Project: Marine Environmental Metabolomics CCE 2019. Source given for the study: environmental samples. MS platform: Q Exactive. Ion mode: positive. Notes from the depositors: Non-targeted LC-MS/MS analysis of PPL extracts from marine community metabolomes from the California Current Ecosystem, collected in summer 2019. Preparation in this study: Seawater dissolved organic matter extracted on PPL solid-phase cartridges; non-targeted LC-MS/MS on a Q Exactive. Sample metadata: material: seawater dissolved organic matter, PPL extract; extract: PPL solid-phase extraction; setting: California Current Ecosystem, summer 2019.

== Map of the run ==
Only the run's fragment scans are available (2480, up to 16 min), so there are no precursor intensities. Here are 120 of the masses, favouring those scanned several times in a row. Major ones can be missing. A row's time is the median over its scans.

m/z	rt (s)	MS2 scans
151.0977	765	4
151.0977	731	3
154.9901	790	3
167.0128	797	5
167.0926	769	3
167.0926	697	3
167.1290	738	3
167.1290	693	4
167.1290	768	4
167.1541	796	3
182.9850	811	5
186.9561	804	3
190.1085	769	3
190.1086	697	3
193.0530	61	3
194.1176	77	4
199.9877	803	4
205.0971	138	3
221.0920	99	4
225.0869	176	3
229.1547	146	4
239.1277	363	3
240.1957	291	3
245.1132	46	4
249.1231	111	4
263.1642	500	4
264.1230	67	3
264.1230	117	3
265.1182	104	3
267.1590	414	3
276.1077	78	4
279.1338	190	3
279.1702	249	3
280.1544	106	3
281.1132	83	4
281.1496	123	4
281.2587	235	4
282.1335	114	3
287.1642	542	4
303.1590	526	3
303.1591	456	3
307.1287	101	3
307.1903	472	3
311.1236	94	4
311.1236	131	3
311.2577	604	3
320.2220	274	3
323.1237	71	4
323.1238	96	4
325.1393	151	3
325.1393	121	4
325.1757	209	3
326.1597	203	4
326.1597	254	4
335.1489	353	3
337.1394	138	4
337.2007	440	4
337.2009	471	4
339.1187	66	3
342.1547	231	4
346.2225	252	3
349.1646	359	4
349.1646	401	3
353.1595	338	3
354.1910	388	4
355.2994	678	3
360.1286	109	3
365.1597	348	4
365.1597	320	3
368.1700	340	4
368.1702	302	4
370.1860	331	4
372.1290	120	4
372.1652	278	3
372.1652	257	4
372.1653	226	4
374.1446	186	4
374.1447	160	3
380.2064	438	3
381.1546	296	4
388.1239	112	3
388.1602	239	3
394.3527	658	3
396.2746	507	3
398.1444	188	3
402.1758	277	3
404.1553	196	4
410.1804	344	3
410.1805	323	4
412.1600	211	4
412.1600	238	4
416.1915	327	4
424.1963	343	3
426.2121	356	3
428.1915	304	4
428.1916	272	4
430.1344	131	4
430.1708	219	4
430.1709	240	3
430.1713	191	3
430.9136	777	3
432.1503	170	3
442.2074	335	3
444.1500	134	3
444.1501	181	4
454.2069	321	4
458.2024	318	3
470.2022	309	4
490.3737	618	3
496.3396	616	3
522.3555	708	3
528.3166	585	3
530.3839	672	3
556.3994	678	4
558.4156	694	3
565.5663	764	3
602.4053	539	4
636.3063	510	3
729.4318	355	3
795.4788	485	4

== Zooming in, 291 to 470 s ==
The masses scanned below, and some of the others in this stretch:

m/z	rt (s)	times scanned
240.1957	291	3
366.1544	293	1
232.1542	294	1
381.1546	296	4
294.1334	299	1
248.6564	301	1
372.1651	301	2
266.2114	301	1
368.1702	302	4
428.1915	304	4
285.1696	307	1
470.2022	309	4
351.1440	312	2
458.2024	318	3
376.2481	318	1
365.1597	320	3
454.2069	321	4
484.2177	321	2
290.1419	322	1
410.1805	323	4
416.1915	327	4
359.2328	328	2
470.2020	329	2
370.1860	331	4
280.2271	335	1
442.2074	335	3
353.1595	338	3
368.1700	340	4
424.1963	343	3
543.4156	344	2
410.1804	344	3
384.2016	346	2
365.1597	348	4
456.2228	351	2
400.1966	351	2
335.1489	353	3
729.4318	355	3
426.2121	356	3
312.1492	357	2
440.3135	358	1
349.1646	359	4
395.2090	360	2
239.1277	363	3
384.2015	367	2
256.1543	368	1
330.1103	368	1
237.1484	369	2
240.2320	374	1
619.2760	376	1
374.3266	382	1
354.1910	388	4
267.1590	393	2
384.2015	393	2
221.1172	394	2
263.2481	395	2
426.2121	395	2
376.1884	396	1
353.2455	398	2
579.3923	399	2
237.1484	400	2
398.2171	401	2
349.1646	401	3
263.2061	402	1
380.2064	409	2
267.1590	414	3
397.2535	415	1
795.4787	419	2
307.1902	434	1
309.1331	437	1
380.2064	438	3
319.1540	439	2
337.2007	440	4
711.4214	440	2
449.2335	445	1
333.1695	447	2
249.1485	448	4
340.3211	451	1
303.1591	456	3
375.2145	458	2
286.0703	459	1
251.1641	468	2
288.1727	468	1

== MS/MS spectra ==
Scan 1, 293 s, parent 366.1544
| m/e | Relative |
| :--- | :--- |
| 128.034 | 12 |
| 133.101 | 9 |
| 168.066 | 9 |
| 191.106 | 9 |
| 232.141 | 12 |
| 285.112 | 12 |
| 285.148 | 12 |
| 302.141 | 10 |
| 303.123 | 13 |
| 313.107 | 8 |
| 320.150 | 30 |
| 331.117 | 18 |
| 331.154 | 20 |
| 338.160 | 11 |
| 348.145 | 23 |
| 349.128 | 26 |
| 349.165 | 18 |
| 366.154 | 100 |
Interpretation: Ion formula C18H24NO7+; adduct and structure open. Estimated probability 1.00.
Peaks: 128.034: C5H6NO3+; 168.066: C8H10NO3+ (C10H14O4 lost); 191.106: C12H15O2+ (C6H9NO5 lost); 285.112: C17H17O4+; 303.123: C17H19O5+ (CH5NO2 lost); 320.150: C17H22NO5+ (CH2O2 lost); 338.160: C17H24NO6+ (CO lost); 348.145: C18H22NO6+ (H2O lost); 366.154: C18H24NO7+ precursor

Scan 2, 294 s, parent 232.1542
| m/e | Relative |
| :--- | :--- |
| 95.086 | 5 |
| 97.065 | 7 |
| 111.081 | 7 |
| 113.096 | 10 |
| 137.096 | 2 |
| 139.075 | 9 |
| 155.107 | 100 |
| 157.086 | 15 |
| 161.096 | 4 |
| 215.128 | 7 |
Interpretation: Ion formula C11H22NO4+; adduct and structure open. Estimated probability 1.00.
Peaks: 95.086: C7H11+ (C4H11NO4 lost); 97.065: C6H9O+ (C5H13NO3 lost); 111.081: C7H11O+ (C4H11NO3 lost); 113.096: C7H13O+ (C4H9NO3 lost); 139.075: C8H11O2+; 155.107: C9H15O2+ (C2H7NO2 lost); 215.128: C11H19O4+ (NH3 lost)

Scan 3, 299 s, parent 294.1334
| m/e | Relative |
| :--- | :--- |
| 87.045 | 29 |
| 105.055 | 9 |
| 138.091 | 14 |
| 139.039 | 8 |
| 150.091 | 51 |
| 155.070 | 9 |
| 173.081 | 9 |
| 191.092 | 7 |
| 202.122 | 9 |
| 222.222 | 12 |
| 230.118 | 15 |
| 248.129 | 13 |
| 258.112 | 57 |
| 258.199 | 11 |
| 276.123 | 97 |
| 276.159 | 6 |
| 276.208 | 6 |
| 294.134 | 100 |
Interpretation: Likely formula C15H19NO5 ([M+H]+, ion C15H20NO5+). Estimated probability 0.80.
Peaks: 87.045: C4H7O2+; 105.055: C4H9O3+ (C11H11NO2 lost); 138.091: C8H12NO+ (C7H8O4 lost); 139.039: C7H7O3+ (C8H13NO2 lost); 150.091: C9H12NO+ (C6H8O4 lost); 155.070: C8H11O3+ (C7H9NO2 lost); 173.081: C8H13O4+ (C7H7NO lost); 191.092: C8H15O5+ (C7H5N lost); 230.118: C14H16NO2+ (CH2O2 + H2O lost); 248.129: C14H18NO3+ (CH2O2 lost); 258.112: C15H16NO3+ (2 H2O lost); 276.123: C15H18NO4+ (H2O lost); 294.134: C15H20NO5+ precursor

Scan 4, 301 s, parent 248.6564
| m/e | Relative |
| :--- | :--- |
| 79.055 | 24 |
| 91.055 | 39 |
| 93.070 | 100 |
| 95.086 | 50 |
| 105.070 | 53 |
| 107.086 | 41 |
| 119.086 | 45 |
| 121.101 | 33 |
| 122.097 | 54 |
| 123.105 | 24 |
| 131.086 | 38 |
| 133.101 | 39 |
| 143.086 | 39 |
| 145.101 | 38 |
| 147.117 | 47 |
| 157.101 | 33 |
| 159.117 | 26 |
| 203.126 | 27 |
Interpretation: No confident match or formula.

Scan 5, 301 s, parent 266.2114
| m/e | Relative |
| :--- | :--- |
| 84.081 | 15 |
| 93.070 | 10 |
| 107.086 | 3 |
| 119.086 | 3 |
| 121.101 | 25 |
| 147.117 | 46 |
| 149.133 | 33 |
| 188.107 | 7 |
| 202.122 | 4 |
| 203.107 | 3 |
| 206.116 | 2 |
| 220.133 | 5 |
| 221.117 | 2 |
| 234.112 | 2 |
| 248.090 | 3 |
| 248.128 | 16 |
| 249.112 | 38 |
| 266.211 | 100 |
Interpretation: Tentative composition C16H28NO2+. Estimated probability 0.65.
Peaks: 84.081: C5H10N+ (C11H18O2 lost); 93.070: C7H9+ (C9H19NO2 lost); 107.086: C8H11+ (C8H17NO2 lost); 119.086: C9H11+ (C7H17NO2 lost); 147.117: C11H15+ (C5H13NO2 lost); 149.133: C11H17+ (C5H11NO2 lost); 266.211: C16H28NO2+ precursor

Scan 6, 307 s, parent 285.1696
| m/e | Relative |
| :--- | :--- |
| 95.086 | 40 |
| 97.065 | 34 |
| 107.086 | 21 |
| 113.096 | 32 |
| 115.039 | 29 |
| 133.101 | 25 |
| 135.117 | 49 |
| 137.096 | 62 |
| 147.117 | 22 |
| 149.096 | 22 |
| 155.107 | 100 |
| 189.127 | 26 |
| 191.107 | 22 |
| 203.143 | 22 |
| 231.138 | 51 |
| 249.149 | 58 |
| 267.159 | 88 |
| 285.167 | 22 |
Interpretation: Likely formula C15H24O5 ([M+H]+, ion C15H25O5+). Estimated probability 0.87.
Peaks: 95.086: C7H11+ (C8H14O5 lost); 97.065: C6H9O+ (C9H16O4 lost); 107.086: C8H11+ (C7H14O5 lost); 113.096: C7H13O+ (C8H12O4 lost); 115.039: C5H7O3+ (C10H18O2 lost); 135.117: C10H15+ (C5H10O5 lost); 137.096: C9H13O+ (C6H12O4 lost); 147.117: C11H15+ (C4H10O5 lost); 149.096: C10H13O+ (C5H12O4 lost); 155.107: C9H15O2+ (C6H10O3 lost); 189.127: C13H17O+; 191.107: C12H15O2+; 203.143: C14H19O+; 231.138: C15H19O2+ (3 H2O lost); 249.149: C15H21O3+ (2 H2O lost); 267.159: C15H23O4+ (H2O lost)

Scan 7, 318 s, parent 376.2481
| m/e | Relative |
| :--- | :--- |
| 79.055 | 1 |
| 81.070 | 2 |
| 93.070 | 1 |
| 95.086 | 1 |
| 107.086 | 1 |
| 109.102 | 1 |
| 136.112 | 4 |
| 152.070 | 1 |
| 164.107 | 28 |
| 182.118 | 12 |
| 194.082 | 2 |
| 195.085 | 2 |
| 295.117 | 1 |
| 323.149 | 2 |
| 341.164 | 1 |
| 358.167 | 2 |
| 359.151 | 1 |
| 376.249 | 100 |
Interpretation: Likely formula C22H33NO4 ([M+H]+, ion C22H34NO4+). Estimated probability 0.72.
Peaks: 81.070: C6H9+; 93.070: C7H9+; 95.086: C7H11+; 109.102: C8H13+; 136.112: C9H14N+; 152.070: C8H10NO2+; 164.107: C10H14NO+; 182.118: C10H16NO2+ (C12H18O2 lost); 194.082: C10H12NO3+ (C12H22O lost); 376.249: C22H34NO4+ precursor

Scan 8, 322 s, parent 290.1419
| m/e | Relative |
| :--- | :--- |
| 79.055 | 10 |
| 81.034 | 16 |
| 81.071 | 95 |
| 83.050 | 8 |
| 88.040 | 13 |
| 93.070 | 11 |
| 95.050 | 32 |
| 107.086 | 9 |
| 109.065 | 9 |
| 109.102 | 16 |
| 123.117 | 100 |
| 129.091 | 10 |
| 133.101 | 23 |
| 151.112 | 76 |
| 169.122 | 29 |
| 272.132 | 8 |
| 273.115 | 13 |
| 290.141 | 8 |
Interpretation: Likely formula C13H23NO4S ([M+H]+, ion C13H24NO4S+). Estimated probability 0.96. Class: Carboxylic acids and derivatives.
Peaks: 79.055: C6H7+; 81.034: C5H5O+; 81.071: C6H9+; 83.050: C5H7O+; 88.040: C3H6NO2+; 93.070: C7H9+ (C6H15NO4S lost); 95.050: C6H7O+ (C7H17NO3S lost); 107.086: C8H11+ (C5H13NO4S lost); 109.065: C7H9O+ (C6H15NO3S lost); 109.102: C8H13+ (C5H11NO4S lost); 123.117: C9H15+ (C4H9NO4S lost); 129.091: C7H13O2+ (C6H11NO2S lost); 151.112: C10H15O+ (C3H9NO3S lost); 169.122: C10H17O2+ (C3H7NO2S lost); 272.132: C13H22NO3S+ (H2O lost); 290.141: C13H24NO4S+ precursor

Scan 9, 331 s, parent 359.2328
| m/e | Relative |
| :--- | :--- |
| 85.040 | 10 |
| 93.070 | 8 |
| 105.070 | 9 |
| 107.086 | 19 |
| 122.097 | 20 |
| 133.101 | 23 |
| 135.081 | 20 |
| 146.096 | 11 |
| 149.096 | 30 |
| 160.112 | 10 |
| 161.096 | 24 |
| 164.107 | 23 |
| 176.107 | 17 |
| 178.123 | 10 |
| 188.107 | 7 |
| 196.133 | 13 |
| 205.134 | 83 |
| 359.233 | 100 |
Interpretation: Ion formula C21H31N2O3+; adduct and structure open. Estimated probability 0.93.
Peaks: 85.040: C3H5N2O+; 93.070: C7H9+; 105.070: C8H9+; 107.086: C8H11+; 122.097: C8H12N+; 135.081: C9H11O+; 146.096: C10H12N+; 149.096: C10H13O+; 160.112: C11H14N+ (C10H17NO3 lost); 161.096: C11H13O+ (C10H18N2O2 lost); 164.107: C10H14NO+ (C11H17NO2 lost); 176.107: C11H14NO+ (C10H17NO2 lost); 178.123: C11H16NO+ (C10H15NO2 lost); 188.107: C12H14NO+ (C9H17NO2 lost); 196.133: C11H18NO2+ (C10H13NO lost); 205.134: C12H17N2O+ (C9H14O2 lost); 359.233: C21H31N2O3+ precursor

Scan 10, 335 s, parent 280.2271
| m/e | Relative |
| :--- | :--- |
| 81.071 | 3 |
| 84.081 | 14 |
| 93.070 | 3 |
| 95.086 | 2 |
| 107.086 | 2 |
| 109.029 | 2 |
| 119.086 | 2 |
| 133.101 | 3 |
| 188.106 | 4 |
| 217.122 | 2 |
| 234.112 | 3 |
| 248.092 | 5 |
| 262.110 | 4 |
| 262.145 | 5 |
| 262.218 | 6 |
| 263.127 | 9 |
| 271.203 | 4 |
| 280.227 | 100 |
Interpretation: Ion formula C17H30NO2+; adduct and structure open. Estimated probability 0.93.
Candidates for C17H26O2 [M+NH4]+, with the chance of each: caryophyllenyl acetate, C=C1CCC(OC(C)=O)C(C)=CCC2C1CC2(C)C 9%; C=C1C(OC(C)=O)CC=C(C)CCC2C1CC2(C)C 8%; beta-Santalol acetate, C=C1C2CCC(C2)C1(C)CCC=C(C)COC(C)=O 5%; none of these 78%
Peaks: 81.071: C6H9+ (C11H21NO2 lost); 84.081: C5H10N+ (C12H20O2 lost); 93.070: C7H9+ (C10H21NO2 lost); 95.086: C7H11+ (C10H19NO2 lost); 107.086: C8H11+ (C9H19NO2 lost); 109.029: C6H5O2+ (C11H25N lost); 119.086: C9H11+ (C8H19NO2 lost); 262.218: C17H28NO+ (H2O lost); 280.227: C17H30NO2+ precursor

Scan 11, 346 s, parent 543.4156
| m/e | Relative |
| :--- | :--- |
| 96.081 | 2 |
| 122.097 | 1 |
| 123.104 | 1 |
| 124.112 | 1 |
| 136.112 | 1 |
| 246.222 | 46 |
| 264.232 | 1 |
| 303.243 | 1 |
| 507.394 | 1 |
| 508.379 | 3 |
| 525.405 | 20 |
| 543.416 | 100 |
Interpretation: Ion formula C33H55N2O4+; adduct and structure open. Estimated probability 0.99.
Peaks: 96.081: C6H10N+; 246.222: C17H28N+; 508.379: C33H50NO3+ (H2O + NH3 lost); 525.405: C33H53N2O3+ (H2O lost); 543.416: C33H55N2O4+ precursor

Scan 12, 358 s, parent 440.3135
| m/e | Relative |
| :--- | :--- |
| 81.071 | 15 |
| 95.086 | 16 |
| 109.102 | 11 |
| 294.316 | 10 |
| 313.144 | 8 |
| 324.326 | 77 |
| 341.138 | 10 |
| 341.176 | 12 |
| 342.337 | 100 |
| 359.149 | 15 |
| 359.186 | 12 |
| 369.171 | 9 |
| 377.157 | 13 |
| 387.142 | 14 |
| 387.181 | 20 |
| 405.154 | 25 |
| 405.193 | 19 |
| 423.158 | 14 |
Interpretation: Losses from the precursor: H3PO4 to 342.337. Low-mass fragments fit 109.102 C8H13+, 95.086 C7H11+, 81.071 C6H9+. Formula candidates: C21H47NO6P+, score 0.21.

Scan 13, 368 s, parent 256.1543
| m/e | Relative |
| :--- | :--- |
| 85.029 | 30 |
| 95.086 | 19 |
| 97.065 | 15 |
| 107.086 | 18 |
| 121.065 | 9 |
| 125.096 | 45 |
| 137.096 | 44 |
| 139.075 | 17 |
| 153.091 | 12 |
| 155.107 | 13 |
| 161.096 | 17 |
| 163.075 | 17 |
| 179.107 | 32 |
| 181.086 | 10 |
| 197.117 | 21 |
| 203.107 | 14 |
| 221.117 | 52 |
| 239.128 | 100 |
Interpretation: Ion formula C13H22NO4+; adduct and structure open. Estimated probability 1.00.
Peaks: 85.029: C4H5O2+ (C9H17NO2 lost); 95.086: C7H11+ (C6H11NO4 lost); 97.065: C6H9O+ (C7H13NO3 lost); 107.086: C8H11+ (C5H11NO4 lost); 121.065: C8H9O+ (C5H13NO3 lost); 125.096: C8H13O+ (C5H9NO3 lost); 137.096: C9H13O+ (C4H9NO3 lost); 139.075: C8H11O2+ (C5H11NO2 lost); 153.091: C9H13O2+ (C4H9NO2 lost); 155.107: C9H15O2+ (C4H7NO2 lost); 161.096: C11H13O+; 163.075: C10H11O2+; 179.107: C11H15O2+ (C2H7NO2 lost); 181.086: C10H13O3+ (C3H9NO lost); 197.117: C11H17O3+ (C2H5NO lost); 203.107: C13H15O2+ (2 H2O + NH3 lost); 221.117: C13H17O3+ (H2O + NH3 lost); 239.128: C13H19O4+ (NH3 lost)

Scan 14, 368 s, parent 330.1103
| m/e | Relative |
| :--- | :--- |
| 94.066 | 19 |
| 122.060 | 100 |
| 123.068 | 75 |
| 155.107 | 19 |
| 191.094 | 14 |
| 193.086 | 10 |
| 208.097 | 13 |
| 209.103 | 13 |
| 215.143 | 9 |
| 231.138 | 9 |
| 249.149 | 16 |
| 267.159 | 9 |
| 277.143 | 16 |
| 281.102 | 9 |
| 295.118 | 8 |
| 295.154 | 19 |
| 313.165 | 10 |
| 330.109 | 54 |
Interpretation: Low-mass fragments fit 155.107 C9H15O2+, 122.060 C7H8NO+, 94.066 C6H8N+. Formula candidates: C14H21NO6P+, score 0.43.

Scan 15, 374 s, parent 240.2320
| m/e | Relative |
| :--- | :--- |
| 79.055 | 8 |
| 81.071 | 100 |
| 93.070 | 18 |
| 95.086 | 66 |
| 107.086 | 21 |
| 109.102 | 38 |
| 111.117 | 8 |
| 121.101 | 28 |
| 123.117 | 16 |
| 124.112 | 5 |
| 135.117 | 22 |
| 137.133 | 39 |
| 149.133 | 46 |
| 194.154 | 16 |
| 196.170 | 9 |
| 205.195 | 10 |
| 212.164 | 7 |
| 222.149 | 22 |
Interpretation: Likely formula C15H26O ([M+NH4]+, ion C15H30NO+). Estimated probability 0.95.
Peaks: 79.055: C6H7+; 81.071: C6H9+ (C9H21NO lost); 93.070: C7H9+; 95.086: C7H11+ (C8H19NO lost); 107.086: C8H11+; 109.102: C8H13+ (C7H17NO lost); 111.117: C8H15+ (C7H15NO lost); 123.117: C9H15+ (C6H15NO lost); 137.133: C10H17+ (C5H13NO lost); 196.170: C12H22NO+ (C3H8 lost); 205.195: C15H25+ (H2O + NH3 lost)

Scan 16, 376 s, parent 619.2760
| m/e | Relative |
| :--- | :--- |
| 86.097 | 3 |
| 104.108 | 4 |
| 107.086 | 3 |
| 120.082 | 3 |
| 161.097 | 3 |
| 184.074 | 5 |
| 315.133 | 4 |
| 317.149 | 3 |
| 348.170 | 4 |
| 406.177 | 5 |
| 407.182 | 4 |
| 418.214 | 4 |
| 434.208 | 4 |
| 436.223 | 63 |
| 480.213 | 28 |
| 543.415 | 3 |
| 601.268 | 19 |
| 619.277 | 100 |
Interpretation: Likely formula C33H38N4O8 ([M+H]+, ion C33H39N4O8+). Estimated probability 0.89. Class: Tetrapyrroles and derivatives.
Peaks: 86.097: C5H12N+; 104.108: C5H14NO+; 107.086: C8H11+; 120.082: C8H10N+; 161.097: C11H13O+; 406.177: C23H24N3O4+; 418.214: C25H28N3O3+; 434.208: C25H28N3O4+ (C8H11NO4 lost); 436.223: C25H30N3O4+ (C8H9NO4 lost); 480.213: C26H30N3O6+ (C7H9NO2 lost); 601.268: C33H37N4O7+ (H2O lost); 619.277: C33H39N4O8+ precursor

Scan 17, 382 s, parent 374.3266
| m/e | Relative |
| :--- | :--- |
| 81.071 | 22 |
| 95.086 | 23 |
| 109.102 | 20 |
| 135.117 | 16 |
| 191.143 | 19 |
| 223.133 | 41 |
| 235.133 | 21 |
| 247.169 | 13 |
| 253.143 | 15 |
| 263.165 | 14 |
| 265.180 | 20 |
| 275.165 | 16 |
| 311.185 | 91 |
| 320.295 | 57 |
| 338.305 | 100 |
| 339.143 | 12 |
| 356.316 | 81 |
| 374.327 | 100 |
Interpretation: Tentative composition C21H44NO4+. Estimated probability 0.83.
Peaks: 81.071: C6H9+; 95.086: C7H11+; 109.102: C8H13+; 135.117: C10H15+; 191.143: C13H19O+; 320.295: C21H38NO+ (3 H2O lost); 338.305: C21H40NO2+ (2 H2O lost); 356.316: C21H42NO3+ (H2O lost); 374.327: C21H44NO4+ precursor

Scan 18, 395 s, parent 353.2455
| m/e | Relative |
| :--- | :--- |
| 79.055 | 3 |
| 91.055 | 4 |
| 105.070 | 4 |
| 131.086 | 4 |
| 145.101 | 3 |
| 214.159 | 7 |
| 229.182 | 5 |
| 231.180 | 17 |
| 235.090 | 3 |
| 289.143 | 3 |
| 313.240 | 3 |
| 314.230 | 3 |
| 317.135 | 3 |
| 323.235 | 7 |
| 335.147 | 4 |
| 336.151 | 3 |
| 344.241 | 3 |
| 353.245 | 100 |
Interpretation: Losses from the precursor: CH2O to 323.235. Low-mass fragments fit 131.086 C10H11+, 105.070 C8H9+, 91.055 C7H7+, 79.055 C6H7+. Possible markers: 91.055 (benzyl or tropylium).

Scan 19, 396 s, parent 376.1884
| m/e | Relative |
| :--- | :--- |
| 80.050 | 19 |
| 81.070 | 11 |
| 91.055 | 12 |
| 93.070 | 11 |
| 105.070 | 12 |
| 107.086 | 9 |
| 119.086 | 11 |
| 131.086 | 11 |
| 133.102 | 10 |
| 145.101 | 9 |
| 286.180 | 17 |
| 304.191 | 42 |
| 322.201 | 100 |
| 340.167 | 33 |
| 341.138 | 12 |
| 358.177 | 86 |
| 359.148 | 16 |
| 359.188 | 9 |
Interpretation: Low-mass fragments fit 131.086 C10H11+, 119.086 C9H11+, 107.086 C8H11+, 105.070 C8H9+, 93.070 C7H9+, 91.055 C7H7+, 81.070 C6H9+.

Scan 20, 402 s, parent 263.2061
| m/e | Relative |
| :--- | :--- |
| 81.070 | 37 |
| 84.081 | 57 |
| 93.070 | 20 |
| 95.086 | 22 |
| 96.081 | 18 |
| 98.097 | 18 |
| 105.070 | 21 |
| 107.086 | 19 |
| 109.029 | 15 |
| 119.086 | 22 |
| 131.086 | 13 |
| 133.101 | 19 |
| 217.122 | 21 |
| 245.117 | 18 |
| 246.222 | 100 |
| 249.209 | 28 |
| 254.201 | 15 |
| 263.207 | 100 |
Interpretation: Unassigned.

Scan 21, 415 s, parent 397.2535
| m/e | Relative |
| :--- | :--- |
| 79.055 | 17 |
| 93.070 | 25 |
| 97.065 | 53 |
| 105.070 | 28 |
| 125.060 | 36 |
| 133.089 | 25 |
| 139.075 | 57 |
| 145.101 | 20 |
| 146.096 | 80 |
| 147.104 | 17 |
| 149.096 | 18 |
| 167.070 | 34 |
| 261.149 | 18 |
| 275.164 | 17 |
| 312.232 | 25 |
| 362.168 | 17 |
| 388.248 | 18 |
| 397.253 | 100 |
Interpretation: Low-mass fragments fit 149.096 C10H13O+, 146.096 C10H12N+, 125.060 C7H9O2+, 105.070 C8H9+, 97.065 C6H9O+, 93.070 C7H9+.

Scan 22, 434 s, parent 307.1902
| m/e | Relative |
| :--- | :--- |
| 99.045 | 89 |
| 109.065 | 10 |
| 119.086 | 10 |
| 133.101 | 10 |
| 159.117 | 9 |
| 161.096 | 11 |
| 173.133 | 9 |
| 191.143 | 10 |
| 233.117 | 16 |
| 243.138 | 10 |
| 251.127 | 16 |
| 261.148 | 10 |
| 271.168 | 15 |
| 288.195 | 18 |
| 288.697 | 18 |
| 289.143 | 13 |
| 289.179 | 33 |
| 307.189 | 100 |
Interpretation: Losses from the precursor: C2H6O to 261.148, C4H8 to 251.127. Low-mass fragments fit 173.133 C13H17+, 159.117 C12H15+, 119.086 C9H11+, 109.065 C7H9O+, 99.045 C5H7O2+.

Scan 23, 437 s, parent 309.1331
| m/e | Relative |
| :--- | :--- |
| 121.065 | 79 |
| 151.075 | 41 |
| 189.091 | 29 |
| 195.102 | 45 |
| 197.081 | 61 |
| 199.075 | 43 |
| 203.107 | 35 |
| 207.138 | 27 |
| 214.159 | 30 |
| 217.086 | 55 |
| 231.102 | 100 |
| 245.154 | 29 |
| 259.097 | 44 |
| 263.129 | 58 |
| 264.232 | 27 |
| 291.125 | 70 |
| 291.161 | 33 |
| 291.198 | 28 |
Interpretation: Likely formula C16H20O6 ([M+H]+, ion C16H21O6+). Estimated probability 0.88.
Peaks: 121.065: C8H9O+ (C8H12O5 lost); 151.075: C9H11O2+ (C7H10O4 lost); 189.091: C12H13O2+ (C4H8O4 lost); 195.102: C11H15O3+ (C5H6O3 lost); 197.081: C10H13O4+ (C6H8O2 lost); 199.075: C13H11O2+; 203.107: C13H15O2+ (C3H6O4 lost); 207.138: C13H19O2+ (C3H2O4 lost); 217.086: C13H13O3+ (C3H8O3 lost); 231.102: C14H15O3+ (C2H6O3 lost); 259.097: C15H15O4+; 263.129: C15H19O4+ (CH2O2 lost)

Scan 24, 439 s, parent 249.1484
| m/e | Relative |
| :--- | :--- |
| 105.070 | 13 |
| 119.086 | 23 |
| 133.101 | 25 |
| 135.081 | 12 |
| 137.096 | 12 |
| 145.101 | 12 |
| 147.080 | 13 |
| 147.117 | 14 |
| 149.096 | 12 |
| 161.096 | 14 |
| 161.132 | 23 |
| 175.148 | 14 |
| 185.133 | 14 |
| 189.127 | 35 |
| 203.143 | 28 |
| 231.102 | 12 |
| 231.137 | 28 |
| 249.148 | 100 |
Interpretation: Likely formula C15H20O3 ([M+H]+, ion C15H21O3+). Estimated probability 0.80. Class: Prenol lipids.
Peaks: 105.070: C8H9+ (C7H12O3 lost); 119.086: C9H11+ (C6H10O3 lost); 135.081: C9H11O+ (C6H10O2 lost); 137.096: C9H13O+ (C6H8O2 lost); 147.080: C10H11O+ (C5H10O2 lost); 147.117: C11H15+ (C4H6O3 lost); 149.096: C10H13O+ (C5H8O2 lost); 161.096: C11H13O+ (C4H8O2 lost); 161.132: C12H17+ (C3H4O3 lost); 175.148: C13H19+ (C2H2O3 lost); 185.133: C14H17+ (CH2O2 + H2O lost); 189.127: C13H17O+ (C2H4O2 lost); 203.143: C14H19O+ (CH2O2 lost); 249.148: C15H21O3+ precursor

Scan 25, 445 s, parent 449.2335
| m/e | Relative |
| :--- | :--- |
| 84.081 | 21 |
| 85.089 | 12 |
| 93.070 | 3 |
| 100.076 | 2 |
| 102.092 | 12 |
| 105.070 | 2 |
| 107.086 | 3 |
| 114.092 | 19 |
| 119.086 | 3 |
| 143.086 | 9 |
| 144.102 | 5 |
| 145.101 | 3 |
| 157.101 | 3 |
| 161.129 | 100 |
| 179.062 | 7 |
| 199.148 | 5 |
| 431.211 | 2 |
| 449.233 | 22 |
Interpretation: Low-mass fragments fit 161.129 C7H17N2O2+, 144.102 C7H14NO2+, 143.086 C11H11+, 114.092 C6H12NO+, 102.092 C5H12NO+, 84.081 C5H10N+. Possible markers: 84.081 (lysine or pipecolate immonium).

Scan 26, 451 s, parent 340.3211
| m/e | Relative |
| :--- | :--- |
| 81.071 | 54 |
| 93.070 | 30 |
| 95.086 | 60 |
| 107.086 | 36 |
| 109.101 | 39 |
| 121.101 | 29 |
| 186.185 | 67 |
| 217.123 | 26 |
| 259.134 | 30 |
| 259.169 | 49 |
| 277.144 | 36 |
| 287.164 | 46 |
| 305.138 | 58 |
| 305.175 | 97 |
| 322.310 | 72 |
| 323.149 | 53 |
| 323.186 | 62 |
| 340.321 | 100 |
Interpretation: Tentative composition C21H42NO2+. This scan alone may not settle the call.

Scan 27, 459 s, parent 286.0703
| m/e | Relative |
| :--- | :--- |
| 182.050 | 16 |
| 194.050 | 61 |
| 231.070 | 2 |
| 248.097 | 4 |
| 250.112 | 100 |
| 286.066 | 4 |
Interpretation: Tentative composition C11H15ClN5S+. What was isolated is the M+2 isotope of that ion.

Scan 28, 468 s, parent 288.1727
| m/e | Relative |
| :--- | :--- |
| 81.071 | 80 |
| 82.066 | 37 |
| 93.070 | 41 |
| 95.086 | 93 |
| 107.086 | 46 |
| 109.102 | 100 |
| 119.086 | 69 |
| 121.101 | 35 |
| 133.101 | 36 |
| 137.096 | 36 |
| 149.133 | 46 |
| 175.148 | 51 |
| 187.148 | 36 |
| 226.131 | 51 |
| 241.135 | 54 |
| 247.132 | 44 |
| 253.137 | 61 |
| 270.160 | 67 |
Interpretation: Losses from the precursor: H2O + NH3 to 253.137. Formula candidates: C14H27NO3P+, score 0.63. Top candidate: [M+H]+ of C14H26NO3P. Under C14H27NO3P+: assigned product ions: 187.148 C14H19+, 175.148 C13H19+, 149.133 C11H17+, 119.086 C9H11+, 109.102 C8H13+, 107.086 C8H11+, 95.086 C7H11+, 93.070 C7H9+, 82.066 C5H8N+, 81.071 C6H9+.

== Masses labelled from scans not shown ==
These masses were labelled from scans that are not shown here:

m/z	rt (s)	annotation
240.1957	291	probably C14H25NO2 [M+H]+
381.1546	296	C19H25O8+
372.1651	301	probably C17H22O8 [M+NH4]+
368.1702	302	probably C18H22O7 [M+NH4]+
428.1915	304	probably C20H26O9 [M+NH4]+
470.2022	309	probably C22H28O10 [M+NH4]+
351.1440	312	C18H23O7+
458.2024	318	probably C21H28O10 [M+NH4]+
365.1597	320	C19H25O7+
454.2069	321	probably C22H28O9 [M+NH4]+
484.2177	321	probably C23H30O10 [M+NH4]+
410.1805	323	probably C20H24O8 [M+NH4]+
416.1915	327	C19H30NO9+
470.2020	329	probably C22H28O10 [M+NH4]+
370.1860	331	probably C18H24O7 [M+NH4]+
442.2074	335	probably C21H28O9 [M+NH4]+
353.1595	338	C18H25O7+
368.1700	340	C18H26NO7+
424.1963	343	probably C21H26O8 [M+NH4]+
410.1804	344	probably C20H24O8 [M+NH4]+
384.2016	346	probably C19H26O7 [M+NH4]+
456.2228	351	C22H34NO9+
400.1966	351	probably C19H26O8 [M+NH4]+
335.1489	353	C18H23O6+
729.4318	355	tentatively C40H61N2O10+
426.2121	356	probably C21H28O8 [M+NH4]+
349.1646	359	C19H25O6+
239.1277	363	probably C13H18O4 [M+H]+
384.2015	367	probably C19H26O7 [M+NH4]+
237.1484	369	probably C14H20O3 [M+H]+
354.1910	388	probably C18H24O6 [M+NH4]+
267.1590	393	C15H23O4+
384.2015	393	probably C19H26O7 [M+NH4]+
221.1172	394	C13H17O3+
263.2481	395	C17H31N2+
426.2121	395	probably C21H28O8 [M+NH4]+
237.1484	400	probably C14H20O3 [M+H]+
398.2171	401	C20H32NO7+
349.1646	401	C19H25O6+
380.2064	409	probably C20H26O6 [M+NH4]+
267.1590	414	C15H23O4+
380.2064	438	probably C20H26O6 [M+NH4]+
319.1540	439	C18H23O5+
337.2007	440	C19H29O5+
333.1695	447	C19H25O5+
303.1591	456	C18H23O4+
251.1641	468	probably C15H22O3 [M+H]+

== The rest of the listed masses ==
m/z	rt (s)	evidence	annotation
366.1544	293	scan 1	C18H24NO7+
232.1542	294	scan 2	C11H22NO4+
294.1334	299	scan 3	probably C15H19NO5 [M+H]+
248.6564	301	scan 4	no label
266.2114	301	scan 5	tentatively C16H28NO2+
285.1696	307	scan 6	probably C15H24O5 [M+H]+
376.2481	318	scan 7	probably C22H33NO4 [M+H]+
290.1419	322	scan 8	probably C13H23NO4S [M+H]+
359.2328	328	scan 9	C21H31N2O3+
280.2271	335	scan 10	C17H30NO2+
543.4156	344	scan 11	C33H55N2O4+
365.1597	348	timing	probably [M+H-H2O]+ of the molecule that gives 400.1966 (C19H26O8)
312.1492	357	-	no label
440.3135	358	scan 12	no label
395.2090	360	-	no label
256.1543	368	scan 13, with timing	probably [M+NH4]+ of the molecule that gives 239.1277 (C13H18O4)
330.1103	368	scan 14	no label
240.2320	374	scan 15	probably C15H26O [M+NH4]+
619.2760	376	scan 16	probably C33H38N4O8 [M+H]+
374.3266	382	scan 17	tentatively C21H44NO4+
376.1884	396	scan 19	no label
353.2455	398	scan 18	no label
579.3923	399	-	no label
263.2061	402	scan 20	no label
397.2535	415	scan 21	no label
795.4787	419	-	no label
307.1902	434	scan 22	no label
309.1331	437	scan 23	probably C16H20O6 [M+H]+
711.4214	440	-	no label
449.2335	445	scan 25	no label
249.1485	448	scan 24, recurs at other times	probably C15H20O3 [M+H]+ (perhaps background, or a peak's tail)
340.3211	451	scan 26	tentatively C21H42NO2+
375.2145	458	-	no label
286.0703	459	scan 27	perhaps an isotope peak of C11H15ClN5S+
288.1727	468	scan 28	no label

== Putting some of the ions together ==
- At 351 s, 2 masses probably come from one molecule, C19H26O8: 400.1966 [M+NH4]+ and 365.1597 [M+H-H2O]+.
- At 363 s, 2 masses probably come from one molecule, C13H18O4: 239.1277 [M+H]+ and 256.1543 [M+NH4]+.